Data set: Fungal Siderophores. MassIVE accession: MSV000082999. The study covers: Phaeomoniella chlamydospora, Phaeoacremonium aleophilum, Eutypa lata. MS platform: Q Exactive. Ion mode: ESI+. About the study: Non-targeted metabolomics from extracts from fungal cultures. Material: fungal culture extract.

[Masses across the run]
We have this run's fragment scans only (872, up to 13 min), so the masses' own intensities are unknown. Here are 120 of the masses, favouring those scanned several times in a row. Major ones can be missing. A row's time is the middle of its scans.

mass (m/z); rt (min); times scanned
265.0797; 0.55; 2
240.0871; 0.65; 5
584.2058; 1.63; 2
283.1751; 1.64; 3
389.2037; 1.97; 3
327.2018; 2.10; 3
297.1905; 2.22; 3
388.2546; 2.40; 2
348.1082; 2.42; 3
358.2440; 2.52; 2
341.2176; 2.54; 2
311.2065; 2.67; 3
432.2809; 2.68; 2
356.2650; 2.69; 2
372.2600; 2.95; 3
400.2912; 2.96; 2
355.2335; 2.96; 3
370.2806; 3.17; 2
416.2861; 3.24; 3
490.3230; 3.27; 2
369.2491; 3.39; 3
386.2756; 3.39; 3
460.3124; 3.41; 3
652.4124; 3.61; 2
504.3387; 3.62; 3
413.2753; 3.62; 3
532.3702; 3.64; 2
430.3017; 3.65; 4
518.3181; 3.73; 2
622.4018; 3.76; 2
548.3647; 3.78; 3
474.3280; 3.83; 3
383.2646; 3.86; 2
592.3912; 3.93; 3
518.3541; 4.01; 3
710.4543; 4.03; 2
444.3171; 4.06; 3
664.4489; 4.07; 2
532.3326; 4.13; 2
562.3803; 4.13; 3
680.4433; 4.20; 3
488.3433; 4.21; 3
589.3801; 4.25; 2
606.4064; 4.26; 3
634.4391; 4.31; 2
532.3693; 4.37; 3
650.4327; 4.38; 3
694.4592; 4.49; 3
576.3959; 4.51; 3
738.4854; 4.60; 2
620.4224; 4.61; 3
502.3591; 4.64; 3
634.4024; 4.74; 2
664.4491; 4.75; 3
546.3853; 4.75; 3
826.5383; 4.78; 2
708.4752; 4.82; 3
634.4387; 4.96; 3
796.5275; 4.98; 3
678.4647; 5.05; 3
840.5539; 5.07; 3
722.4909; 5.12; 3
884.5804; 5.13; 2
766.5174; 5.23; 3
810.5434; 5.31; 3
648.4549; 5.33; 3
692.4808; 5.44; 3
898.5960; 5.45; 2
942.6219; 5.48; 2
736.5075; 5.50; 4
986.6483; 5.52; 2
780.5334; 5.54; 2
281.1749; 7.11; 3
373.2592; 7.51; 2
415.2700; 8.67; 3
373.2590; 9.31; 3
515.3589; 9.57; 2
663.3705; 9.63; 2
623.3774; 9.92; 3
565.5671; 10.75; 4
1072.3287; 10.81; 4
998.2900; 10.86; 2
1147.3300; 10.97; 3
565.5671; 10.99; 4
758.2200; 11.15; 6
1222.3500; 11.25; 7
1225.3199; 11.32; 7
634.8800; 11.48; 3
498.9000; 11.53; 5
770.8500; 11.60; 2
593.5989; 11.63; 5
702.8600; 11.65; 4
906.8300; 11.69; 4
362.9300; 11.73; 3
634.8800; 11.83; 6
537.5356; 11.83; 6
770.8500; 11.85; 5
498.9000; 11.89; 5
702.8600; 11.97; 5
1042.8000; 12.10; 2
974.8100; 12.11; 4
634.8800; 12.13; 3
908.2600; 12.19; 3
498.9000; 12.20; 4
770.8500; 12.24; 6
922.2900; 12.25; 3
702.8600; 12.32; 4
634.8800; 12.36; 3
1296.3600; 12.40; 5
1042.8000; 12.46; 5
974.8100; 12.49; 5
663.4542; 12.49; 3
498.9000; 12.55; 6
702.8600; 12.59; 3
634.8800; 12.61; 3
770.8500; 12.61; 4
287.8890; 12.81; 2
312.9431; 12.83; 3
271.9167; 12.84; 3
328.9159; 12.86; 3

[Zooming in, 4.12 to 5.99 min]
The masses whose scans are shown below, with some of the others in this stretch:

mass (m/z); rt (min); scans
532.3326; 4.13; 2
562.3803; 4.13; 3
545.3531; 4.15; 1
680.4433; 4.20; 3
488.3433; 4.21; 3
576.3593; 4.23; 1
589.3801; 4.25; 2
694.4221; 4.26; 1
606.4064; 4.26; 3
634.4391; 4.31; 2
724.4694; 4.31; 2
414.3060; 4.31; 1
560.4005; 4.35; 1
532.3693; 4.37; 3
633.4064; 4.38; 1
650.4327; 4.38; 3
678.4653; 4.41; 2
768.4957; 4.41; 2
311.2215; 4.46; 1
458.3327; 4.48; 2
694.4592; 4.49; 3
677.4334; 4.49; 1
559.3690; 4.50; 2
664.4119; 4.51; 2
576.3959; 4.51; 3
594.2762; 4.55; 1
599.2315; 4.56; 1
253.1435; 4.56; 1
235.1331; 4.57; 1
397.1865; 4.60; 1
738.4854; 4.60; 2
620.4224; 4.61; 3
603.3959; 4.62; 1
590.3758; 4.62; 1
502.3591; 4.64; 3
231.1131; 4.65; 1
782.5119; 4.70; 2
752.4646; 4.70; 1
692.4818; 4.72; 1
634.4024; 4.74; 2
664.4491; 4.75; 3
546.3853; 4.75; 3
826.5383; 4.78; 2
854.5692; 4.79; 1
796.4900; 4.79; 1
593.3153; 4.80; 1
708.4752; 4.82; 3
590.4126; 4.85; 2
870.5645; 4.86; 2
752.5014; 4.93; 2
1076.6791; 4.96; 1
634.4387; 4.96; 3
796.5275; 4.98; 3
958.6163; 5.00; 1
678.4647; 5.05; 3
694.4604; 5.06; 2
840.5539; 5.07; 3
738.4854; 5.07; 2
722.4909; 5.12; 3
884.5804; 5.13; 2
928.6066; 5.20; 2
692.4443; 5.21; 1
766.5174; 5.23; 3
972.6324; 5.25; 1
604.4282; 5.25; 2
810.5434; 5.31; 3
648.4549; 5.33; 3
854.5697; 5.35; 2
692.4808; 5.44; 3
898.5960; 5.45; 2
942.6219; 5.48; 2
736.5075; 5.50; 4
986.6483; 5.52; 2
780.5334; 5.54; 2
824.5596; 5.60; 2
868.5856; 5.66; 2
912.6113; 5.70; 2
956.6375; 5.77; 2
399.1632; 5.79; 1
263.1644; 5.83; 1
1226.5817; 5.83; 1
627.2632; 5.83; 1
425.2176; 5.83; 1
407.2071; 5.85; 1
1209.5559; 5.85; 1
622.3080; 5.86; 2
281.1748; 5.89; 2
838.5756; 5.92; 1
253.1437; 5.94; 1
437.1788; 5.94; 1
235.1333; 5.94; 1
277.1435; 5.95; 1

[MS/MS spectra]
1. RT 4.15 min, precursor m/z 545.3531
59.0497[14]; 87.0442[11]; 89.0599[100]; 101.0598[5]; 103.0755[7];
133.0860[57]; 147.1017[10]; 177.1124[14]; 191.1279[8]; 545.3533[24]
The ion is C25H53O12+. Confidence 0.96. Class: Organooxygen compounds.
Peak assignments:
- 59.0497 C3H7O+
- 87.0442 C4H7O2+
- 89.0599 C4H9O2+
- 101.0598 C5H9O2+
- 103.0755 C5H11O2+
- 147.1017 C7H15O3+
- 191.1279 C9H19O4+
- 545.3533 C25H53O12+ (precursor)

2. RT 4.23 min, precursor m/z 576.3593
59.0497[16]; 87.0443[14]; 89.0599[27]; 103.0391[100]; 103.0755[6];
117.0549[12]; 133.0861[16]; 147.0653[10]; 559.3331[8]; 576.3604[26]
Ion C25H54NO13+, likely [M+NH4]+ of C25H50O13; structure open. Confidence 0.99.
Peak assignments:
- 59.0497 C3H7O+
- 87.0443 C4H7O2+
- 89.0599 C4H9O2+
- 103.0391 C4H7O3+
- 103.0755 C5H11O2+
- 117.0549 C5H9O3+
- 147.0653 C6H11O4+
- 559.3331 C25H51O13+ (NH3 lost)
- 576.3604 C25H54NO13+ (precursor)

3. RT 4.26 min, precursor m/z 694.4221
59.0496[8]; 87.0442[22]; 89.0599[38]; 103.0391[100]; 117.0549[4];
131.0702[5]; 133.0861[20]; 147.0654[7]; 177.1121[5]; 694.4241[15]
Ion C30H64NO16+, likely [M+NH4]+ of C30H60O16; structure open. Confidence 0.97. Class: Carboxylic acids and derivatives.
Peak assignments:
- 59.0496 C3H7O+
- 87.0442 C4H7O2+
- 89.0599 C4H9O2+
- 103.0391 C4H7O3+
- 117.0549 C5H9O3+
- 131.0702 C6H11O3+
- 147.0654 C6H11O4+
- 694.4241 C30H64NO16+ (precursor)
Possible structures for C30H60O16 [M+NH4]+ (probability):
- CCOC(=O)COCCOCCOCCOCCOCCOCCOCCOCCOCCOCCOCCOCCOCCO (in silico) 0.11
- COCCOCCOCCOCCOCCOCCOCCOCCOCCOCCOCCOCCOCCOCC(=O)OC 0.04
- something else 0.85

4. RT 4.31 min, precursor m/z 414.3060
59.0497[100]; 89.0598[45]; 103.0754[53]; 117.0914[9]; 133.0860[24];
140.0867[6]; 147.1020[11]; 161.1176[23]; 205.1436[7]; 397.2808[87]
Ion C19H44NO8+, likely [M+NH4]+ of C19H40O8; structure open. Confidence 0.98. Class: Organooxygen compounds.
Peak assignments:
- 59.0497 C3H7O+
- 89.0598 C4H9O2+
- 103.0754 C5H11O2+
- 117.0914 C6H13O2+
- 147.1020 C7H15O3+
- 161.1176 C8H17O3+
- 205.1436 C10H21O4+
- 397.2808 C19H41O8+ (NH3 lost)

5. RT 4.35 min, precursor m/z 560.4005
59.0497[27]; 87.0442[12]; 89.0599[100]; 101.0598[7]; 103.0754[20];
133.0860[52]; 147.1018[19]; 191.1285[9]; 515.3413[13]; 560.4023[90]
Ion C26H58NO11+, likely [M+NH4]+ of C26H54O11; structure open. Confidence 0.94. Class: Organooxygen compounds.
Peak assignments:
- 59.0497 C3H7O+
- 87.0442 C4H7O2+
- 89.0599 C4H9O2+
- 101.0598 C5H9O2+
- 103.0754 C5H11O2+
- 147.1018 C7H15O3+
- 191.1285 C9H19O4+
- 560.4023 C26H58NO11+ (precursor)

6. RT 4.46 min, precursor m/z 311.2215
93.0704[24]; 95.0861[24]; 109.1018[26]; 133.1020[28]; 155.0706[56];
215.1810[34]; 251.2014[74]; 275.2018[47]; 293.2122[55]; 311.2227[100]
The ion is C18H31O4+. Confidence 0.96.
Peak assignments:
- 93.0704 C7H9+
- 95.0861 C7H11+
- 109.1018 C8H13+
- 155.0706 C8H11O3+
- 251.2014 C16H27O2+ (C2H4O2 lost)
- 275.2018 C18H27O2+ (2 H2O lost)
- 293.2122 C18H29O3+ (H2O lost)
- 311.2227 C18H31O4+ (precursor)

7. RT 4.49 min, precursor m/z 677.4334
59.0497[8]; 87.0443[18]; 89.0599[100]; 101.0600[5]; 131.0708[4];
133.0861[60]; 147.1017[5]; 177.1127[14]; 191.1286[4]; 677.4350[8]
Ion formula probably C31H65O15+. Confidence 0.69. Class: Organooxygen compounds.
Peak assignments:
- 59.0497 C3H7O+
- 87.0443 C4H7O2+
- 89.0599 C4H9O2+
- 101.0600 C5H9O2+
- 131.0708 C6H11O3+
- 147.1017 C7H15O3+
- 191.1286 C9H19O4+
- 677.4350 C31H65O15+ (precursor)

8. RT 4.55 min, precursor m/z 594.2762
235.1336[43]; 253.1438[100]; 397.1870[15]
Ion formula probably C26H44NO14+. Confidence 0.85.
Peak assignments:
- 235.1336 C14H19O3+
- 253.1438 C14H21O4+
- 397.1870 C20H29O8+

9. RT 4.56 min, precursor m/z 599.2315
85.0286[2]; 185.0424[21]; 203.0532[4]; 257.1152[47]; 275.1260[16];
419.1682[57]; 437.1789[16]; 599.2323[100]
Ion C26H40NaO14+, likely [M+Na]+ of C26H40O14; structure open. Confidence 0.95.
Peak assignments:
- 85.0286 C4H5O2+
- 185.0424 C6H10NaO5+
- 203.0532 C6H12NaO6+
- 257.1152 C14H18NaO3+
- 275.1260 C14H20NaO4+
- 419.1682 C20H28NaO8+
- 437.1789 C20H30NaO9+
- 599.2323 C26H40NaO14+ (precursor)

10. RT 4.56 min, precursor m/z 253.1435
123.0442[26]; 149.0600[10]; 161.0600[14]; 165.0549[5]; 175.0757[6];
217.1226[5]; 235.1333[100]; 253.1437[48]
The ion is C14H21O4+. Confidence 1.00. Class: Benzene and substituted derivatives.
Peak assignments:
- 123.0442 C7H7O2+
- 149.0600 C9H9O2+
- 165.0549 C9H9O3+ (C5H12O lost)
- 175.0757 C11H11O2+
- 217.1226 C14H17O2+ (2 H2O lost)
- 235.1333 C14H19O3+ (H2O lost)
- 253.1437 C14H21O4+ (precursor)

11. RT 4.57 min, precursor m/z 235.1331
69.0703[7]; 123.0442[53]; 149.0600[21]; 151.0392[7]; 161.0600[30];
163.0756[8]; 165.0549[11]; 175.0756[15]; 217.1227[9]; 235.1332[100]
The ion is C14H19O3+. Confidence 1.00.
Peak assignments:
- 69.0703 C5H9+
- 123.0442 C7H7O2+
- 149.0600 C9H9O2+ (C5H10O lost)
- 151.0392 C8H7O3+ (C6H12 lost)
- 161.0600 C10H9O2+ (C4H10O lost)
- 163.0756 C10H11O2+ (C4H8O lost)
- 165.0549 C9H9O3+ (C5H10 lost)
- 175.0756 C11H11O2+ (C3H8O lost)
- 217.1227 C14H17O2+ (H2O lost)
- 235.1332 C14H19O3+ (precursor)

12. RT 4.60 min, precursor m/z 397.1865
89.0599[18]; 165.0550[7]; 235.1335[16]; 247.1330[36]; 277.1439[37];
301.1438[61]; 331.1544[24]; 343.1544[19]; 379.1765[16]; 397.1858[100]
Ion formula probably C20H29O8+. Confidence 0.81.
Peak assignments:
- 89.0599 C4H9O2+
- 165.0550 C9H9O3+
- 235.1335 C14H19O3+
- 247.1330 C15H19O3+
- 277.1439 C16H21O4+
- 301.1438 C18H21O4+
- 331.1544 C19H23O5+
- 343.1544 C20H23O5+ (3 H2O lost)
- 379.1765 C20H27O7+ (H2O lost)
- 397.1858 C20H29O8+ (precursor)

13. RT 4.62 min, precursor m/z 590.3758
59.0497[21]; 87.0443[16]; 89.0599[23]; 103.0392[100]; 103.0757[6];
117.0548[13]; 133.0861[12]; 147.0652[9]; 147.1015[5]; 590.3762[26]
Ion C26H56NO13+, likely [M+NH4]+ of C26H52O13; structure open. Confidence 0.98. Class: Carboxylic acids and derivatives.
Peak assignments:
- 59.0497 C3H7O+
- 87.0443 C4H7O2+
- 89.0599 C4H9O2+
- 103.0392 C4H7O3+
- 103.0757 C5H11O2+
- 117.0548 C5H9O3+
- 147.0652 C6H11O4+
- 147.1015 C7H15O3+
- 590.3762 C26H56NO13+ (precursor)
Possible structures for C26H52O13 [M+NH4]+ (probability):
- COC(=O)COCCOCCOCCOCCOCCOCCOCCOCCOCCOCCOC(C)C 0.07
- CC(C)(C)OC(=O)COCCOCCOCCOCCOCCOCCOCCOCCOCCOCCO 0.05
- something else 0.88

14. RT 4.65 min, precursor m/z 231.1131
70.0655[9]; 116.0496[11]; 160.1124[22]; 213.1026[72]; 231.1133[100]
Ion C13H15N2O2+, likely [M+H]+ of C13H14N2O2; structure open. Confidence 0.96.
Peak assignments:
- 70.0655 C4H8N+
- 116.0496 C8H6N+
- 160.1124 C11H14N+ (C2HNO2 lost)
- 213.1026 C13H13N2O+ (H2O lost)
- 231.1133 C13H15N2O2+ (precursor)

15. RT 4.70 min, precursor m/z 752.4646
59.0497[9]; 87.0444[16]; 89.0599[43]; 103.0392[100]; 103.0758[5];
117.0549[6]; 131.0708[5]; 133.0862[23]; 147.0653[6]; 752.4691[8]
Ion C33H70NO17+, likely [M+NH4]+ of C33H66O17; structure open. Confidence 0.99. Class: Carboxylic acids and derivatives.
Peak assignments:
- 59.0497 C3H7O+
- 87.0444 C4H7O2+
- 89.0599 C4H9O2+
- 103.0392 C4H7O3+
- 103.0758 C5H11O2+
- 117.0549 C5H9O3+
- 131.0708 C6H11O3+
- 147.0653 C6H11O4+
- 752.4691 C33H70NO17+ (precursor)

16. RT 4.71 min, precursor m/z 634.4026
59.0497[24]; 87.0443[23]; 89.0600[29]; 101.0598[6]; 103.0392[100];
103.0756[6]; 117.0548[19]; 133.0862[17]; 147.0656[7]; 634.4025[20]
Ion C28H60NO14+, likely [M+NH4]+ of C28H56O14; structure open. Confidence 0.99. Class: Carboxylic acids and derivatives.
Peak assignments:
- 59.0497 C3H7O+
- 87.0443 C4H7O2+
- 89.0600 C4H9O2+
- 101.0598 C5H9O2+
- 103.0392 C4H7O3+
- 103.0756 C5H11O2+
- 117.0548 C5H9O3+
- 147.0656 C6H11O4+
- 634.4025 C28H60NO14+ (precursor)
Possible structures for C28H56O14 [M+NH4]+ (probability):
- CC(C)(C)OC(=O)COCCOCCOCCOCCOCCOCCOCCOCCOCCOCCOCCO 0.34
- COC(=O)COCCOCCOCCOCCOCCOCCOCCOCCOCCOCCOCCOC(C)C 0.12
- CCOCCOCCOCCOCCOCCOCCOCCOCCOCCOCCOCCOCCC(=O)OC 0.05
- something else 0.49

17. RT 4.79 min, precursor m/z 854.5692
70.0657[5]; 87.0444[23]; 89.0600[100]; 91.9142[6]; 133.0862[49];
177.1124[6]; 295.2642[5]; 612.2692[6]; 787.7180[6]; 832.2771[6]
Small ions: 89.0600 C4H9O2+, 87.0444 C4H7O2+, 70.0657 C4H8N+. No confident formula. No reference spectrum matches.

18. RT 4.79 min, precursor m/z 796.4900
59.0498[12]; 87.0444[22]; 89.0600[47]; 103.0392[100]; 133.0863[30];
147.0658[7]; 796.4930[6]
Ion C35H74NO18+, likely [M+NH4]+ of C35H70O18; structure open. Confidence 0.93.
Peak assignments:
- 59.0498 C3H7O+
- 87.0444 C4H7O2+
- 89.0600 C4H9O2+
- 103.0392 C4H7O3+
- 147.0658 C6H11O4+
- 796.4930 C35H74NO18+ (precursor)

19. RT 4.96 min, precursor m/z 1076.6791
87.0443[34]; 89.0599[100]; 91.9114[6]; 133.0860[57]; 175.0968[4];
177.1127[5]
Ion formula probably C48H102NO24+. Confidence 0.68. Class: Organooxygen compounds.
Peak assignments:
- 87.0443 C4H7O2+
- 89.0599 C4H9O2+
- 175.0968 C8H15O4+
Possible structures for C48H98O24 [M+NH4]+ (probability):
- OCCOCCOCCOCCOCCOCCOCCOCCOCCOCCOCCOCCCCOCCOCCOCCOCCOCCOCCOCCOCCOCCOCCOCCO 0.15
- CCC(COCCOCCOCCOCCOCCOCCOCCO)(COCCOCCOCCOCCOCCOCCOCCO)COCCOCCOCCOCCOCCOCCOCCO (in silico) 0.06
- something else 0.79

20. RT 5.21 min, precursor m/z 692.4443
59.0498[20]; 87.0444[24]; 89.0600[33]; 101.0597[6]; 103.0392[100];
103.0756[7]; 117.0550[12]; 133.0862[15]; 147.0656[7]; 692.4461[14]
Ion C31H66NO15+, likely [M+NH4]+ of C31H62O15; structure open. Confidence 0.98. Class: Carboxylic acids and derivatives.
Peak assignments:
- 59.0498 C3H7O+
- 87.0444 C4H7O2+
- 89.0600 C4H9O2+
- 101.0597 C5H9O2+
- 103.0392 C4H7O3+
- 103.0756 C5H11O2+
- 117.0550 C5H9O3+
- 147.0656 C6H11O4+
- 692.4461 C31H66NO15+ (precursor)
Possible structures for C31H62O15 [M+NH4]+ (probability):
- COCCOCCOCCOCCOCCOCCOCCOCCOCCOCCOCCOCCOCC(=O)OC(C)(C)C 0.23
- COC(=O)CCOCCOCCOCCOCCOCCOCCOCCOCCOCCOCCOCCOCCOC(C)C 0.17
- CC(C)(C)OC(=O)CCOCCOCCOCCOCCOCCOCCOCCOCCOCCOCCOCCOCCO 0.12
- something else 0.48

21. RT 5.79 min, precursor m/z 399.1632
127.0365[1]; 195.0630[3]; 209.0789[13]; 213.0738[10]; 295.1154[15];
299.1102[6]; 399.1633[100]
Ion C17H28NaO9+, likely [M+Na]+ of C17H28O9; structure open. Confidence 0.99. Class: Carboxylic acids and derivatives.
Peak assignments:
- 127.0365 C4H8NaO3+
- 195.0630 C8H12NaO4+
- 209.0789 C9H14NaO4+
- 213.0738 C8H14NaO5+
- 295.1154 C13H20NaO6+
- 299.1102 C12H20NaO7+
- 399.1633 C17H28NaO9+ (precursor)
Possible structures for C17H28O9 [M+Na]+ (probability):
- COC(=O)CC(C)OC(=O)CC(C)OC(=O)CC(C)OC(=O)CC(C)O (in silico) 0.20
- something else 0.80

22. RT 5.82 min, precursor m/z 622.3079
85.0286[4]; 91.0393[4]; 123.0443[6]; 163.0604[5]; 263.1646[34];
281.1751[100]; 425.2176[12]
Ion C28H48NO14+, likely [M+NH4]+ of C28H44O14; structure open. Confidence 0.99.
Peak assignments:
- 85.0286 C4H5O2+
- 91.0393 C3H7O3+
- 123.0443 C7H7O2+
- 163.0604 C6H11O5+
- 263.1646 C16H23O3+
- 281.1751 C16H25O4+
- 425.2176 C22H33O8+

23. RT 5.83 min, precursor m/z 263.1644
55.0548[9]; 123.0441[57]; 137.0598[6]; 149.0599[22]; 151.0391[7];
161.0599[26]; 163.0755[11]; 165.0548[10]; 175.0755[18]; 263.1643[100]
The ion is C16H23O3+. Confidence 1.00.
Peak assignments:
- 55.0548 C4H7+
- 123.0441 C7H7O2+
- 137.0598 C8H9O2+
- 149.0599 C9H9O2+
- 151.0391 C8H7O3+
- 161.0599 C10H9O2+
- 163.0755 C10H11O2+
- 165.0548 C9H9O3+ (C7H14 lost)
- 175.0755 C11H11O2+ (C5H12O lost)
- 263.1643 C16H23O3+ (precursor)

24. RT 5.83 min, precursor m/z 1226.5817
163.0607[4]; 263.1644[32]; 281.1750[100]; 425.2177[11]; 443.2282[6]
Appears at about the same time as scan 22, and together they fit one molecule, C28H44O14, as [M+NH4]+ there and [2M+NH4]+ here. So this ion is probably C56H92NO28+.
Peak assignments:
- 163.0607 C6H11O5+
- 263.1644 C16H23O3+
- 281.1750 C16H25O4+
- 425.2177 C22H33O8+
- 443.2282 C22H35O9+

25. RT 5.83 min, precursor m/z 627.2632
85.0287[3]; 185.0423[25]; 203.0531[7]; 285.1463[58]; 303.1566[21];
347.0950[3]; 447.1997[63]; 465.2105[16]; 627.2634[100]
Elutes with scan 22, and together they fit one molecule, C28H44O14, as [M+NH4]+ there and [M+Na]+ here. That would make the ion C28H44NaO14+.
Peak assignments:
- 85.0287 C4H5O2+
- 185.0423 C6H10NaO5+
- 203.0531 C6H12NaO6+
- 285.1463 C16H22NaO3+
- 303.1566 C16H24NaO4+
- 347.0950 C12H20NaO10+
- 447.1997 C22H32NaO8+
- 465.2105 C22H34NaO9+
- 627.2634 C28H44NaO14+ (precursor)

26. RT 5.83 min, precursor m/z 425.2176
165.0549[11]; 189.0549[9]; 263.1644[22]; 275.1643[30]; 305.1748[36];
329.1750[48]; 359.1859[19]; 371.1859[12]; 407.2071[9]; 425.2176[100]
The ion is C22H33O8+. Confidence 1.00.
Peak assignments:
- 165.0549 C9H9O3+
- 189.0549 C11H9O3+
- 263.1644 C16H23O3+
- 275.1643 C17H23O3+
- 305.1748 C18H25O4+
- 329.1750 C20H25O4+
- 359.1859 C21H27O5+
- 371.1859 C22H27O5+ (3 H2O lost)
- 407.2071 C22H31O7+ (H2O lost)
- 425.2176 C22H33O8+ (precursor)

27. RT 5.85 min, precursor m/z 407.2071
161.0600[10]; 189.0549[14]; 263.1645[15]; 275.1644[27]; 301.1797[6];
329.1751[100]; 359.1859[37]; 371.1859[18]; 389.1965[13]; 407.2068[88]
The ion is C22H31O7+. Confidence 1.00.
Peak assignments:
- 161.0600 C10H9O2+
- 189.0549 C11H9O3+
- 263.1645 C16H23O3+
- 275.1644 C17H23O3+
- 301.1797 C19H25O3+
- 329.1751 C20H25O4+ (C2H6O3 lost)
- 359.1859 C21H27O5+ (CH4O2 lost)
- 371.1859 C22H27O5+ (2 H2O lost)
- 389.1965 C22H29O6+ (H2O lost)
- 407.2068 C22H31O7+ (precursor)

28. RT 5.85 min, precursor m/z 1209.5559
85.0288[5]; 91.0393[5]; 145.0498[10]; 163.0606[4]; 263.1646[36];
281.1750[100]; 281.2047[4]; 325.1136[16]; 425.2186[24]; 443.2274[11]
Elutes with scan 22, and together they fit one molecule, C28H44O14, as [M+NH4]+ there and [2M+H]+ here. So this ion is probably C56H89O28+.
Peak assignments:
- 85.0288 C4H5O2+
- 91.0393 C3H7O3+
- 145.0498 C6H9O4+
- 163.0606 C6H11O5+
- 263.1646 C16H23O3+
- 281.1750 C16H25O4+
- 325.1136 C12H21O10+
- 425.2186 C22H33O8+
- 443.2274 C22H35O9+

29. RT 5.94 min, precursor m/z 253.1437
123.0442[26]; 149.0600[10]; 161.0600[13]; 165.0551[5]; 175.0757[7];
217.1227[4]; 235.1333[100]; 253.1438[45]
Ion C14H21O4+, likely [M+H]+ of C14H20O4; structure open. Confidence 0.99.
Peak assignments:
- 123.0442 C7H7O2+
- 149.0600 C9H9O2+
- 165.0551 C9H9O3+ (C5H12O lost)
- 175.0757 C11H11O2+
- 217.1227 C14H17O2+ (2 H2O lost)
- 235.1333 C14H19O3+ (H2O lost)
- 253.1438 C14H21O4+ (precursor)
Possible structures for C14H20O4 [M+H]+ (probability):
- 2-heptyl-4,6-dihydroxybenzoic acid, CCCCCCCc1cc(O)cc(O)c1C(=O)O (in silico) 0.20
- 2,4-dihydroxy-6-(5-methylhexyl)benzoic acid, CC(C)CCCCc1cc(O)cc(O)c1C(=O)O 0.04
- 2,4-dihydroxy-5-(5-methylhexyl)benzoic acid, CC(C)CCCCc1cc(C(=O)O)c(O)cc1O 0.03
- something else 0.73

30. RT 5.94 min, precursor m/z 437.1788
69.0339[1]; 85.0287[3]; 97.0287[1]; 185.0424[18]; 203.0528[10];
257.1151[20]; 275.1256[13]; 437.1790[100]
Ion C20H30NaO9+, likely [M+Na]+ of C20H30O9; structure open. Confidence 0.99.
Peak assignments:
- 69.0339 C4H5O+
- 85.0287 C4H5O2+
- 97.0287 C5H5O2+
- 185.0424 C6H10NaO5+
- 203.0528 C6H12NaO6+
- 257.1151 C14H18NaO3+
- 275.1256 C14H20NaO4+
- 437.1790 C20H30NaO9+ (precursor)

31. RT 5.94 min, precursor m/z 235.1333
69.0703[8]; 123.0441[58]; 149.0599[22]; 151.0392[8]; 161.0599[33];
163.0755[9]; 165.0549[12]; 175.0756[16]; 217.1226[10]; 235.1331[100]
Appears at about the same time as scan 29, and together they fit one molecule, C14H20O4, as [M+H]+ there and [M+H-H2O]+ here. So this ion is probably C14H19O3+.
Peak assignments:
- 69.0703 C5H9+
- 123.0441 C7H7O2+
- 149.0599 C9H9O2+ (C5H10O lost)
- 151.0392 C8H7O3+ (C6H12 lost)
- 161.0599 C10H9O2+ (C4H10O lost)
- 163.0755 C10H11O2+ (C4H8O lost)
- 165.0549 C9H9O3+ (C5H10 lost)
- 175.0756 C11H11O2+ (C3H8O lost)
- 217.1226 C14H17O2+ (H2O lost)
- 235.1331 C14H19O3+ (precursor)

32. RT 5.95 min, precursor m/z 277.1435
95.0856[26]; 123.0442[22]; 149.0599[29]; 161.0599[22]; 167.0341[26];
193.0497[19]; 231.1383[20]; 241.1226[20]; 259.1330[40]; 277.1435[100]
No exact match. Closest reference: 6,8-dihydroxy-3-(10-hydroxyundecyl)-3,4-dihydroisochromen-1-one, CC(O)CCCCCCCCCC1Cc2cc(O)cc(O)c2C(=O)O1 ([M+H-H2O]+ 333.2060), shifted by -56.0626 (-C4H8). Ion formula C16H21O4+. The link is tentative.
Peak assignments:
- 95.0856 C7H11+
- 123.0442 C7H7O2+
- 149.0599 C9H9O2+
- 161.0599 C10H9O2+
- 167.0341 C8H7O4+
- 193.0497 C10H9O4+ (C6H12 lost)
- 231.1383 C15H19O2+ (CH2O2 lost)
- 241.1226 C16H17O2+ (2 H2O lost)
- 259.1330 C16H19O3+ (H2O lost)
- 277.1435 C16H21O4+ (precursor)

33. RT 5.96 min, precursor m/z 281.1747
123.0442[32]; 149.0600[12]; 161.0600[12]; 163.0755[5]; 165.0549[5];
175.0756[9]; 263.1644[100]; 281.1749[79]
Ion C16H25O4+, likely [M+H]+ of C16H24O4; structure open. Confidence 0.97.
Peak assignments:
- 123.0442 C7H7O2+
- 149.0600 C9H9O2+
- 163.0755 C10H11O2+
- 165.0549 C9H9O3+
- 263.1644 C16H23O3+ (H2O lost)
- 281.1749 C16H25O4+ (precursor)
Possible structures for C16H24O4 [M+H]+ (probability):
- 2,4-dihydroxy-6-nonylbenzoic acid, CCCCCCCCCc1cc(O)cc(O)c1C(=O)O (in silico) 0.15
- 2,3-dihydroxy-6-nonylbenzoic acid, CCCCCCCCCc1ccc(O)c(O)c1C(=O)O 0.04
- Cytosporone U, CCCCCCCCc1c(O)cc(O)cc1CC(=O)O 0.03
- something else 0.78

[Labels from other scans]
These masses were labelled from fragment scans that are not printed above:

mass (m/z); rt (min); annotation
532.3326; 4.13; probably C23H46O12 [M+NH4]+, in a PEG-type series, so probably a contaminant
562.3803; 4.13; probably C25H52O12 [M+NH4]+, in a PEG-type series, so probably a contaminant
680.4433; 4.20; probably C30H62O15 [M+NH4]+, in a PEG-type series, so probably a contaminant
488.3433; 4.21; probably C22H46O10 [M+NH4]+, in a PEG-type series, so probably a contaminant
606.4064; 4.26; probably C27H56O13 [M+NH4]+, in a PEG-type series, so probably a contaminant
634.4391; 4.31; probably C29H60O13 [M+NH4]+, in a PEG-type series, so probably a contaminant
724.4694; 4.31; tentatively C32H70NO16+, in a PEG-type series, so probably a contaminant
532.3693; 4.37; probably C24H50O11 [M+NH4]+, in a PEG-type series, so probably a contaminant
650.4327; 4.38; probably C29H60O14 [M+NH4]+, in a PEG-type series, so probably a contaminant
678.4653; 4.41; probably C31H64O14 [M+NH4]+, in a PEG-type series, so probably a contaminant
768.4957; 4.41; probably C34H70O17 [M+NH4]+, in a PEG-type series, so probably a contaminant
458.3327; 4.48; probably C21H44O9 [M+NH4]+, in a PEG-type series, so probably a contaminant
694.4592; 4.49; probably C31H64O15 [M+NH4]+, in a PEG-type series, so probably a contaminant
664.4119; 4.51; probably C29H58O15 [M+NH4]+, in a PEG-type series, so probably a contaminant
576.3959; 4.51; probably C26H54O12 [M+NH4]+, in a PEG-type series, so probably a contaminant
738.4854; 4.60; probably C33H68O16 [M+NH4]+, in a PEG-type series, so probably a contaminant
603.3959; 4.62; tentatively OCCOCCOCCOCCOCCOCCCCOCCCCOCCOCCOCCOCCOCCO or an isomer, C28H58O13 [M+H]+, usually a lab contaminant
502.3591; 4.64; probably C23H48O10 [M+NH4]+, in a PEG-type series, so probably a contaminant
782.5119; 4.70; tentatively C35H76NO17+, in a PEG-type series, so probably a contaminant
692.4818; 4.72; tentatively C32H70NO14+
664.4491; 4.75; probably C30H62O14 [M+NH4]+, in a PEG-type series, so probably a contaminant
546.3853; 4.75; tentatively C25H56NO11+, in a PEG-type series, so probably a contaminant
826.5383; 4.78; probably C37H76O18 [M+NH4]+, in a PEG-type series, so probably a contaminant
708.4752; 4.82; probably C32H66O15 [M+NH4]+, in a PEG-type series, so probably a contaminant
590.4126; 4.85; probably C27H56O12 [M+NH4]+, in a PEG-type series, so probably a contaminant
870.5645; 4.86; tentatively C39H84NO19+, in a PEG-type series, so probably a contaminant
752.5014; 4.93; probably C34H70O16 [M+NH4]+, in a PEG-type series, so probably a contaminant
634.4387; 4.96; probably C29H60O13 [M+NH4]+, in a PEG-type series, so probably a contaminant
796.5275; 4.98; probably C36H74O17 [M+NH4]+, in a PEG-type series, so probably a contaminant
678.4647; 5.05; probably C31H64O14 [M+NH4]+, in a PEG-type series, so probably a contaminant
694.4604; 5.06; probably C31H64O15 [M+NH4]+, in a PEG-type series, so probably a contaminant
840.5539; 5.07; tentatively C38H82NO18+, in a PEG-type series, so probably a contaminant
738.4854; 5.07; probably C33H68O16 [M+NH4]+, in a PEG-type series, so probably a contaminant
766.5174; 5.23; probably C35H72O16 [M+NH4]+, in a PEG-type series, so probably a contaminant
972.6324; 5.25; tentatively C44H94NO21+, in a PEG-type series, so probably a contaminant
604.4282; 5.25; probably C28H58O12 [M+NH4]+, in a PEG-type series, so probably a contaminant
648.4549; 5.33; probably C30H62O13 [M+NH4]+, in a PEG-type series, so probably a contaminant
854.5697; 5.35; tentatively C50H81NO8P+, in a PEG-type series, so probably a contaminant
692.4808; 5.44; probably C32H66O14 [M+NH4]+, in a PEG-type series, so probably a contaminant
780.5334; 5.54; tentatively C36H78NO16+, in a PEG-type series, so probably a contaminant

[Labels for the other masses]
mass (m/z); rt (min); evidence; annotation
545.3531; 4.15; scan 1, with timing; probably [M+H]+ of the molecule that gives 562.3803 (C25H52O12), in a PEG-type series, so probably a contaminant
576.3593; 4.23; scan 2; probably C25H50O13 [M+NH4]+, in a PEG-type series, so probably a contaminant
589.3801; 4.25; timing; probably [M+H]+ of the molecule that gives 606.4064 (C27H56O13), in a PEG-type series, so probably a contaminant
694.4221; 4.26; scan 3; probably C30H60O16 [M+NH4]+, in a PEG-type series, so probably a contaminant
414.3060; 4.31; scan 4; probably C19H40O8 [M+NH4]+, in a PEG-type series, so probably a contaminant
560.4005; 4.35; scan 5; probably C26H54O11 [M+NH4]+
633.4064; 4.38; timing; probably [M+H]+ of the molecule that gives 650.4327 (C29H60O14), in a PEG-type series, so probably a contaminant
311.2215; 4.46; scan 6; C18H31O4+
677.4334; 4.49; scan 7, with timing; probably [M+H]+ of the molecule that gives 694.4592 (C31H64O15), in a PEG-type series, so probably a contaminant
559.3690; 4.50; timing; probably [M+H]+ of the molecule that gives 576.3959 (C26H54O12), in a PEG-type series, so probably a contaminant
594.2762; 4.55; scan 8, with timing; probably [M+NH4]+ of the molecule that gives 599.2315 (C26H40O14)
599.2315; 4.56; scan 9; probably C26H40O14 [M+Na]+
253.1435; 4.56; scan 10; C14H21O4+
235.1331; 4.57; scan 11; C14H19O3+
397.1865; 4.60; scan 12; tentatively C20H29O8+
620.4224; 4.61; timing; probably [M+NH4]+ of the molecule that gives 603.3959 (tentatively OCCOCCOCCOCCOCCOCCCCOCCCCOCCOCCOCCOCCOCCO or an isomer), usually a lab contaminant
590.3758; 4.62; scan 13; probably C26H52O13 [M+NH4]+, in a PEG-type series, so probably a contaminant
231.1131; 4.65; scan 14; probably C13H14N2O2 [M+H]+
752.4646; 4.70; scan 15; probably C33H66O17 [M+NH4]+, in a PEG-type series, so probably a contaminant
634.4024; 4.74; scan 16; probably C28H56O14 [M+NH4]+, in a PEG-type series, so probably a contaminant
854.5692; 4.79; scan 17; unknown
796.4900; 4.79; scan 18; probably C35H70O18 [M+NH4]+, in a PEG-type series, so probably a contaminant
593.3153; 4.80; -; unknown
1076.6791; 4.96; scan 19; tentatively C48H102NO24+
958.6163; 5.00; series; likely an ethoxylated polymer, in a series 44.026 Da apart in neutral mass
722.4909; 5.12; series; likely an ethoxylated polymer, in a series 44.026 Da apart in neutral mass
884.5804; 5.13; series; likely an ethoxylated polymer, in a series 44.026 Da apart in neutral mass
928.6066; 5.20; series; likely an ethoxylated polymer, in a series 44.026 Da apart in neutral mass
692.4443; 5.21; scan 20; probably C31H62O15 [M+NH4]+
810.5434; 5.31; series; likely an ethoxylated polymer, in a series 44.026 Da apart in neutral mass
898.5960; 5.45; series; likely an ethoxylated polymer, in a series 44.026 Da apart in neutral mass
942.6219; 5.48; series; likely an ethoxylated polymer, in a series 44.026 Da apart in neutral mass
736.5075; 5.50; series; likely an ethoxylated polymer, in a series 44.026 Da apart in neutral mass
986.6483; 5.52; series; likely an ethoxylated polymer, in a series 44.026 Da apart in neutral mass
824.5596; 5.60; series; likely an ethoxylated polymer, in a series 44.026 Da apart in neutral mass
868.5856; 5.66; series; likely an ethoxylated polymer, in a series 44.026 Da apart in neutral mass
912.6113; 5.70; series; likely an ethoxylated polymer, in a series 44.026 Da apart in neutral mass
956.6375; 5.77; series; likely an ethoxylated polymer, in a series 44.026 Da apart in neutral mass
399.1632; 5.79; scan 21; probably C17H28O9 [M+Na]+
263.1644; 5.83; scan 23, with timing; probably [M+H-H2O]+ of the molecule that gives 281.1748 (C16H24O4)
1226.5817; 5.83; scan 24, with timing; probably [2M+NH4]+ of the molecule that gives 622.3080 (C28H44O14)
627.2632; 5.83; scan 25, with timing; probably [M+Na]+ of the molecule that gives 622.3080 (C28H44O14)
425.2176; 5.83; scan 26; C22H33O8+
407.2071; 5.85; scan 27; C22H31O7+
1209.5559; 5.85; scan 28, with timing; probably [2M+H]+ of the molecule that gives 622.3080 (C28H44O14)
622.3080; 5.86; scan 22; probably C28H44O14 [M+NH4]+
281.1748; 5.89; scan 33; probably C16H24O4 [M+H]+
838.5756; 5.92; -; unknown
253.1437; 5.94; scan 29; probably C14H20O4 [M+H]+
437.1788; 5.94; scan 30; probably C20H30O9 [M+Na]+
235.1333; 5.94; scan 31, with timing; probably [M+H-H2O]+ of the molecule that gives 253.1437 (C14H20O4)
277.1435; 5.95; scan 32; C16H21O4+

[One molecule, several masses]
- At 4.13 min, 2 masses probably come from one molecule, C25H52O12, in a PEG-type series, so probably a contaminant: 562.3803 [M+NH4]+ and 545.3531 [M+H]+.
- At 4.26 min, 2 masses probably come from one molecule, C27H56O13, in a PEG-type series, so probably a contaminant: 606.4064 [M+NH4]+ and 589.3801 [M+H]+.
- At 4.38 min, 2 masses probably come from one molecule, C29H60O14, in a PEG-type series, so probably a contaminant: 650.4327 [M+NH4]+ and 633.4064 [M+H]+.
- At 4.49 min, 2 masses probably come from one molecule, C31H64O15, in a PEG-type series, so probably a contaminant: 694.4592 [M+NH4]+ and 677.4334 [M+H]+.
- At 4.51 min, 2 masses probably come from one molecule, C26H54O12, in a PEG-type series, so probably a contaminant: 576.3959 [M+NH4]+ and 559.3690 [M+H]+.
- At 4.56 min, 2 masses probably come from one molecule, C26H40O14: 599.2315 [M+Na]+ and 594.2762 [M+NH4]+.
- At 4.62 min, 2 masses probably come from one molecule, tentatively OCCOCCOCCOCCOCCOCCCCOCCCCOCCOCCOCCOCCOCCO or an isomer (C28H58O13), usually a lab contaminant: 603.3959 [M+H]+ and 620.4224 [M+NH4]+.
- At 5.86 min, 4 masses probably come from one molecule, C28H44O14: 622.3080 [M+NH4]+, 627.2632 [M+Na]+, 1209.5559 [2M+H]+ and 1226.5817 [2M+NH4]+.
- At 5.89 min, 2 masses probably come from one molecule, C16H24O4: 281.1748 [M+H]+ and 263.1644 [M+H-H2O]+.
- At 5.94 min, 2 masses probably come from one molecule, C14H20O4: 253.1437 [M+H]+ and 235.1333 [M+H-H2O]+.